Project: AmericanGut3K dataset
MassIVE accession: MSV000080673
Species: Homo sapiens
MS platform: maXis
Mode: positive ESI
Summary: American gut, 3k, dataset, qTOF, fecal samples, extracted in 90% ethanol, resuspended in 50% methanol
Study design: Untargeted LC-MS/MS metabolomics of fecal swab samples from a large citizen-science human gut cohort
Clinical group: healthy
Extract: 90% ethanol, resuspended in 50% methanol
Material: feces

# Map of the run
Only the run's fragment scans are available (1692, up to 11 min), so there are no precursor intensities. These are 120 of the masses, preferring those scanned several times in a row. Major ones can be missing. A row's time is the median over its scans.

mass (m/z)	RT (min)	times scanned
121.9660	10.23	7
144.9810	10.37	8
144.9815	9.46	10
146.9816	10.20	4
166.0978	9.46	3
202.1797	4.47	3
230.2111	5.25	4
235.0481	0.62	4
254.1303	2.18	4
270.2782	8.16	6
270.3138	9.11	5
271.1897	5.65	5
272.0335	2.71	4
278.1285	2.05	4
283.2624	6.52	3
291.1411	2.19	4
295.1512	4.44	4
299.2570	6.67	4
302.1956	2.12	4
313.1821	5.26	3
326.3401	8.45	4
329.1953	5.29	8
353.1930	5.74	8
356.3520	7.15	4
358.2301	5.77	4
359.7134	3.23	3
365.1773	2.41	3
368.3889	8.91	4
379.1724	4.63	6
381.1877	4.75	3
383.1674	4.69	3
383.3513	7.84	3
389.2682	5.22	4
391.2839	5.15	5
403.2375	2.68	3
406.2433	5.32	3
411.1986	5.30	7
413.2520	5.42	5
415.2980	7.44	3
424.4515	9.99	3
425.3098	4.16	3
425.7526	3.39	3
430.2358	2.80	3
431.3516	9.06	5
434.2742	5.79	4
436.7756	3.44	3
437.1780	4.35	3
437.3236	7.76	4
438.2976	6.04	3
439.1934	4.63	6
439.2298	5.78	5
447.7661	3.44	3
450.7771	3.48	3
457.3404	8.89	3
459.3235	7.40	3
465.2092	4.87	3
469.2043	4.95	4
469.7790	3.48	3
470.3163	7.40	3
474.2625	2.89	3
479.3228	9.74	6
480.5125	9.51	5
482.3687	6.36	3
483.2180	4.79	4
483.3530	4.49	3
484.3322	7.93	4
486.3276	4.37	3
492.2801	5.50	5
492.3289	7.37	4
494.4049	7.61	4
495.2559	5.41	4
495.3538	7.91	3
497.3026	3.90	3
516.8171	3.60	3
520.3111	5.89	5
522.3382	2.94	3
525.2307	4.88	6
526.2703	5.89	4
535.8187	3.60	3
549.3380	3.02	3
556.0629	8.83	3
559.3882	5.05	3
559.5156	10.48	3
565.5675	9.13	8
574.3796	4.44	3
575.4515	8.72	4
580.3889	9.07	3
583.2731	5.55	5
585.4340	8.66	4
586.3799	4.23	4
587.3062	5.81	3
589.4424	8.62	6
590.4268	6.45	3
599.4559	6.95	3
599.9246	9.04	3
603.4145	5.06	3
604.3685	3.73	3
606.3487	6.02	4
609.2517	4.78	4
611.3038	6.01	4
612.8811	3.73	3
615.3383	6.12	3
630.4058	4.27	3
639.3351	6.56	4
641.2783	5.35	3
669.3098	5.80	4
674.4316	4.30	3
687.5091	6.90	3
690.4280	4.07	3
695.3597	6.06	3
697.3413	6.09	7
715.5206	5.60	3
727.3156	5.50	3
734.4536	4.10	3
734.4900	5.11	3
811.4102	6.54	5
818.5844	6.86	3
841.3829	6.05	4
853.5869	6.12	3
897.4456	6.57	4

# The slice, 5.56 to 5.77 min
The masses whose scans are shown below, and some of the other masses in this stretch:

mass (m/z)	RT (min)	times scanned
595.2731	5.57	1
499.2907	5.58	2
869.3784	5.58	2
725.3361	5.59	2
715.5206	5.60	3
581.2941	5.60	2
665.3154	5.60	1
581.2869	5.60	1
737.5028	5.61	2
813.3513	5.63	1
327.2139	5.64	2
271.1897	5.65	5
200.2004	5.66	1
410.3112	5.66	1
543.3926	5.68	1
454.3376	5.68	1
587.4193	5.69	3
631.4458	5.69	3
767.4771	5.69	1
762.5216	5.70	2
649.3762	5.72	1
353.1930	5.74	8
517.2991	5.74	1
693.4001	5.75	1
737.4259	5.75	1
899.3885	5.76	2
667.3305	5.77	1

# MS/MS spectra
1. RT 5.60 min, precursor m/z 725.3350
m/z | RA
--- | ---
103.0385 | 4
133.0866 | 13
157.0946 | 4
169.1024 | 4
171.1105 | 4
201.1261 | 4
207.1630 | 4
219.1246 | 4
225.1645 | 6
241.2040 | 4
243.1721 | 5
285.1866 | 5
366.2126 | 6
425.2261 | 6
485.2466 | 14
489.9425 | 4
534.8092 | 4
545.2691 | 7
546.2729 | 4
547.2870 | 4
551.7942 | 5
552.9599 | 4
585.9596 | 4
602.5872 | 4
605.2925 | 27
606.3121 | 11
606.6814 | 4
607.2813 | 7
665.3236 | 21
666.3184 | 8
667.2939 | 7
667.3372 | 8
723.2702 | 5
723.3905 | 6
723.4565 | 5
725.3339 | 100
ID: Ion formula probably C36H53O15+. This scan alone may not settle the call.

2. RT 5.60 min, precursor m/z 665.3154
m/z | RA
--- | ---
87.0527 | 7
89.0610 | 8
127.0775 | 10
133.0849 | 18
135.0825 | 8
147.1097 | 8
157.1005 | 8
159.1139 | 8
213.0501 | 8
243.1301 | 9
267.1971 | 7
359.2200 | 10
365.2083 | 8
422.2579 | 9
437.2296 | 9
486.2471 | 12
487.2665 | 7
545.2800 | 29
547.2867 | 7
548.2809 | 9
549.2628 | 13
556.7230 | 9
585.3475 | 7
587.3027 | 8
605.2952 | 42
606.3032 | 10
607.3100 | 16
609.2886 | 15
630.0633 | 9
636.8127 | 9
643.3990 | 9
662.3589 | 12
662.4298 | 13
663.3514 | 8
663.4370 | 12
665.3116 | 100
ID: Ion formula probably C32H50NaO13+. This scan alone may not settle the call.

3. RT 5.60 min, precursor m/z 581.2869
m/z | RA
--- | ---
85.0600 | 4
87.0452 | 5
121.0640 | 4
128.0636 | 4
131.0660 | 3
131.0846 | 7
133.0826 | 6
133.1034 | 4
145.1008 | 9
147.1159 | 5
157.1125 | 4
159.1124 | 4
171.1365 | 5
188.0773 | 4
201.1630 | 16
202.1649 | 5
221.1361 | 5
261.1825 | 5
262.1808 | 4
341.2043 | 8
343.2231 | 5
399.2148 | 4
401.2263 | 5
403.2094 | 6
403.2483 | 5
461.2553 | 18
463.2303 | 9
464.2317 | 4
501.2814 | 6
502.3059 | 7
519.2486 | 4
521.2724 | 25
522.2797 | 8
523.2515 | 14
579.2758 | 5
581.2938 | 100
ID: Low-mass fragments fit 147.1159 C11H15+, 145.1008 C11H13+, 131.0846 C10H11+.

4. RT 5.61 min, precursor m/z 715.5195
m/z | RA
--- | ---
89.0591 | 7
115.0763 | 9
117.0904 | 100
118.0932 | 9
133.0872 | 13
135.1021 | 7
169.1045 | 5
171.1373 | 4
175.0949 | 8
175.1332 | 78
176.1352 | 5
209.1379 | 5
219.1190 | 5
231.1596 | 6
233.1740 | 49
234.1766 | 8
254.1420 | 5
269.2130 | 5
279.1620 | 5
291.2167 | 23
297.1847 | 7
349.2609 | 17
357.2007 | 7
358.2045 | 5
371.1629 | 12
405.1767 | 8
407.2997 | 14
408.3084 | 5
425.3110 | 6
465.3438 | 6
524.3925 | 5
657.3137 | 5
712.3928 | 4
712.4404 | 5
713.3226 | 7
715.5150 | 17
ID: [M+H]+ of C36H74O13; best candidate, uncertain: PPG (12), CC(O)COC(C)COC(C)COC(C)COC(C)COC(C)COC(C)COC(C)COC(C)COC(C)COC(C)COC(C)CO. (p = 0.70).
Fragment ions:
m/z 715.5150 C36H75O13+ (precursor)
m/z 465.3438 C24H49O8+
m/z 425.3110 C21H45O8+
m/z 407.2997 C21H43O7+
m/z 297.1847 C20H25O2+
m/z 291.2167 C15H31O5+
m/z 233.1740 C12H25O4+
m/z 231.1596 C12H23O4+
m/z 209.1379 C9H21O5+
m/z 175.1332 C9H19O3+
m/z 171.1373 C10H19O2+
m/z 135.1021 C6H15O3+
m/z 117.0904 C6H13O2+
m/z 89.0591 C4H9O2+
Possible structures for C36H74O13 [M+H]+ (probability):
PPG (12), CC(O)COC(C)COC(C)COC(C)COC(C)COC(C)COC(C)COC(C)COC(C)COC(C)COC(C)COC(C)CO 0.70
none of these 0.30

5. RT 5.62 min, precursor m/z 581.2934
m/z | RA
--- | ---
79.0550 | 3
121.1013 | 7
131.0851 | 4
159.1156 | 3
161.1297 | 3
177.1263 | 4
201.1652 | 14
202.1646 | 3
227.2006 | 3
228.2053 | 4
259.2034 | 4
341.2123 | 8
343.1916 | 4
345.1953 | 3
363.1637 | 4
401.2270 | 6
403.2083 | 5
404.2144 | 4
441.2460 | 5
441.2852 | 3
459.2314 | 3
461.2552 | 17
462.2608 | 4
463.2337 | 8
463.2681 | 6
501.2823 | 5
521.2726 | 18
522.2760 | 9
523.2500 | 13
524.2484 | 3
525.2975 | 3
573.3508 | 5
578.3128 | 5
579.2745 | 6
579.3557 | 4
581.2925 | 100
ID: Ion formula probably C30H45O11+. This scan alone may not settle the call. (p = 0.77).
Fragment ions:
m/z 581.2925 C30H45O11+ (precursor)
m/z 523.2500 C27H39O10+ (loss of C3H6O)
m/z 521.2726 C28H41O9+ (loss of C2H4O2)
m/z 501.2823 C29H41O7+ (loss of CH4O4)
m/z 463.2681 C26H39O7+
m/z 463.2337 C25H35O8+
m/z 461.2552 C26H37O7+
m/z 441.2852 C24H41O7+
m/z 441.2460 C23H37O8+
m/z 403.2083 C23H31O6+
m/z 363.1637 C16H27O9+
m/z 343.1916 C21H27O4+
m/z 341.2123 C22H29O3+
m/z 259.2034 C18H27O+
m/z 227.2006 C14H27O2+
m/z 177.1263 C12H17O+
m/z 159.1156 C12H15+
m/z 131.0851 C10H11+
m/z 121.1013 C9H13+
m/z 79.0550 C6H7+

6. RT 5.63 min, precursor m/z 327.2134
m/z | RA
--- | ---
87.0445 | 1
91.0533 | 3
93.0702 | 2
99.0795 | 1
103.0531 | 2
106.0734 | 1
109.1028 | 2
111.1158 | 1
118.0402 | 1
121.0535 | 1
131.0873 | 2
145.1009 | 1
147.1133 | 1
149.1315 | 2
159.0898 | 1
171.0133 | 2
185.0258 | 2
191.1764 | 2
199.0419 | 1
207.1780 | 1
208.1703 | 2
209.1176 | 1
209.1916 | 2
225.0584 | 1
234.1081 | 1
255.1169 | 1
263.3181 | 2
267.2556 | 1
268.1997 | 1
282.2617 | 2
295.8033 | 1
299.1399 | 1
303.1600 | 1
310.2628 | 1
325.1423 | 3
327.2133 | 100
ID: Composition C16H32NaO5+; not identified further. Another ion of the same compound would help confirm this.

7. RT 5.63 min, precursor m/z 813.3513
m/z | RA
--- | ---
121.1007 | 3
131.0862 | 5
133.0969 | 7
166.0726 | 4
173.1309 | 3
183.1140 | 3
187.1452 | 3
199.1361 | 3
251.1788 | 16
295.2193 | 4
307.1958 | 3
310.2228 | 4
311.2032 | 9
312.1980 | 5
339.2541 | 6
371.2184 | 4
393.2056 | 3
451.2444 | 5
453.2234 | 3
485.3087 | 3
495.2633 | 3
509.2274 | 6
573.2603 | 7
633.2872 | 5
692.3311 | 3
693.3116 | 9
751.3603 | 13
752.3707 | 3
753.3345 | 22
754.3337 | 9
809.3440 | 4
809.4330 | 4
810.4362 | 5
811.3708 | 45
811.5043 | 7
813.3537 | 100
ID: Ion formula probably C37H58NaO18+.

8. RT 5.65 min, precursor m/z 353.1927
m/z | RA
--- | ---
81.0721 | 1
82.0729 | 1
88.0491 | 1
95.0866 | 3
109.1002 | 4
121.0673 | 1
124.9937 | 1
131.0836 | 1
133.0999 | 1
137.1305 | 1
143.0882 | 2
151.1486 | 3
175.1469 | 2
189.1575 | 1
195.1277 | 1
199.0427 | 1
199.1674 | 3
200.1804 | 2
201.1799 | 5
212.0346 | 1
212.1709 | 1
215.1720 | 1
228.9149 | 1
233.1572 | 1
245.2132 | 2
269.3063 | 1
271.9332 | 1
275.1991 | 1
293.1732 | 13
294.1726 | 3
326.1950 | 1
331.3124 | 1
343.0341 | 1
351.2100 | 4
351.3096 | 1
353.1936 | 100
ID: Ion formula probably C17H30NaO6+.

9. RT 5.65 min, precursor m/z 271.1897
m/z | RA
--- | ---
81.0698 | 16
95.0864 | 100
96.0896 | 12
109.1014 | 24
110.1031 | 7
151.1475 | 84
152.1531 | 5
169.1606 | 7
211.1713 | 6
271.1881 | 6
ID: Likely formula C15H26O4 ([M+H]+, ion C15H27O4+). This scan alone may not settle the call. (p = 0.84).
Fragment ions:
m/z 271.1881 C15H27O4+ (precursor)
m/z 151.1475 C11H19+
m/z 109.1014 C8H13+
m/z 81.0698 C6H9+

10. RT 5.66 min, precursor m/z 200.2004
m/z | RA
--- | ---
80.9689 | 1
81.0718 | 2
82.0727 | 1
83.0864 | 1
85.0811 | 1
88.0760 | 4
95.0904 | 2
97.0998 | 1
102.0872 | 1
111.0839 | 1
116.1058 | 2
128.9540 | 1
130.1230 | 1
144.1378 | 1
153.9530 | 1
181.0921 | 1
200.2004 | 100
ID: Likely formula C12H25NO ([M+H]+, ion C12H26NO+).

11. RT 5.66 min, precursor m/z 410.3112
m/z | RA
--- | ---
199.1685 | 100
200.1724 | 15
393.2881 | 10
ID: Candidate ion formulas, none certain: C20H44NO7+ 0.51. The first would be C20H40O7 as [M+NH4]+.

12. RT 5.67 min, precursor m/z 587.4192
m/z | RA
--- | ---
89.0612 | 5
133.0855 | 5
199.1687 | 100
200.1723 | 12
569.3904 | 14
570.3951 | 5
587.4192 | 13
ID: Candidate ion formulas, none certain: C33H55N4O5+ 0.11.

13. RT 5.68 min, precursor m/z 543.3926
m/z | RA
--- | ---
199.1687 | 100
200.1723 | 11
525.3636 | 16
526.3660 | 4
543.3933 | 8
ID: Candidate ion formulas, none certain: C31H51N4O4+ 0.11.

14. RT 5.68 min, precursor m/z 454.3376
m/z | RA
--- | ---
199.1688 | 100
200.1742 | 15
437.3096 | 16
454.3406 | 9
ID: [M+NH4]+ of C22H44O8, probably CCCCCCCCCC(=O)OCCOCCOCCOCCOCCOCCO. (p = 0.77). Likely class: Fatty Acyls.
Fragment ions:
m/z 454.3406 C22H48NO8+ (precursor)
m/z 437.3096 C22H45O8+ (loss of NH3)
m/z 199.1688 C12H23O2+
Possible structures for C22H44O8 [M+NH4]+ (probability):
CCCCCCCCCC(=O)OCCOCCOCCOCCOCCOCCO 0.77
none of these 0.23

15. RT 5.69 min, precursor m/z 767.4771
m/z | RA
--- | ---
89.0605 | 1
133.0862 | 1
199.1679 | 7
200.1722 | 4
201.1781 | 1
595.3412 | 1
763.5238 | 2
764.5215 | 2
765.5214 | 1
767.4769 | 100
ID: [M+Na]+ of C36H72O15; best candidate, uncertain: CCCCCCCCCC(=O)OCCOCCOCCOCCOCCOCCOCCOCCOCCOCCOCCOCCOCCO.

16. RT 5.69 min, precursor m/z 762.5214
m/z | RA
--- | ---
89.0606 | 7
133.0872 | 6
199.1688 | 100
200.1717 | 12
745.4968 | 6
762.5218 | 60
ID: Elutes with scan 15, and the two masses fit one molecule, C36H72O15, as [M+Na]+ there and [M+NH4]+ here. [M+NH4]+ of C36H72O15, probably CCCCCCCCCC(=O)OCCOCCOCCOCCOCCOCCOCCOCCOCCOCCOCCOCCOCCO. (p = 0.73). Likely class: Fatty Acyls.
Fragment ions:
m/z 762.5218 C36H76NO15+ (precursor)
m/z 745.4968 C36H73O15+ (loss of NH3)
m/z 199.1688 C12H23O2+
Possible structures for C36H72O15 [M+NH4]+ (probability):
CCCCCCCCCC(=O)OCCOCCOCCOCCOCCOCCOCCOCCOCCOCCOCCOCCOCCO 0.73
none of these 0.27

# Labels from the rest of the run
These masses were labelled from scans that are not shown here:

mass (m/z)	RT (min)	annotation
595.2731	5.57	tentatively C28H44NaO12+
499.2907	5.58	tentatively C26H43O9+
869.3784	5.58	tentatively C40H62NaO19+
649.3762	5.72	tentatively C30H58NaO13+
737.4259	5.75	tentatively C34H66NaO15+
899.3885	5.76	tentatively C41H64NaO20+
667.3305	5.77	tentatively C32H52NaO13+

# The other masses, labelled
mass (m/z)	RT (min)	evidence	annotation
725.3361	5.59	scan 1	tentatively C36H53O15+
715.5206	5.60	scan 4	tentatively PPG (12), C36H74O13 [M+H]+, usually a lab contaminant
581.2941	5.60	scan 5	tentatively C30H45O11+
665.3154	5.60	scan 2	tentatively C32H50NaO13+
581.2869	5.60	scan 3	unknown
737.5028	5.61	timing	probably [M+Na]+ of the molecule that gives 715.5206 (tentatively PPG (12)), usually a lab contaminant
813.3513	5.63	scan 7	tentatively C37H58NaO18+
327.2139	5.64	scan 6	probably C16H32NaO5+
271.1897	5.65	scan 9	probably C15H26O4 [M+H]+
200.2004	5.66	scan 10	probably C12H25NO [M+H]+
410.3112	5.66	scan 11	unknown
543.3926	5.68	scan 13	unknown
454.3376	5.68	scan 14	likely CCCCCCCCCC(=O)OCCOCCOCCOCCOCCOCCO, C22H44O8 [M+NH4]+, usually a lab contaminant
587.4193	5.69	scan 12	unknown
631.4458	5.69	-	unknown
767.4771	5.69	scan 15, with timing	probably [M+Na]+ of the molecule that gives 762.5216 (C36H72O15), usually a lab contaminant
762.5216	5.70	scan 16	likely CCCCCCCCCC(=O)OCCOCCOCCOCCOCCOCCOCCOCCOCCOCCOCCOCCOCCO, C36H72O15 [M+NH4]+, usually a lab contaminant
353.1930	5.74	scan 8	tentatively C17H30NaO6+
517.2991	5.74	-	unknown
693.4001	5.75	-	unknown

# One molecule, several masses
- At 5.60 min, 2 masses probably come from one molecule, tentatively PPG (12) (C36H74O13), usually a lab contaminant: 715.5206 [M+H]+ and 737.5028 [M+Na]+.
- At 5.70 min, 2 masses probably come from one molecule, likely CCCCCCCCCC(=O)OCCOCCOCCOCCOCCOCCOCCOCCOCCOCCOCCOCCOCCO (C36H72O15), usually a lab contaminant: 762.5216 [M+NH4]+ and 767.4771 [M+Na]+.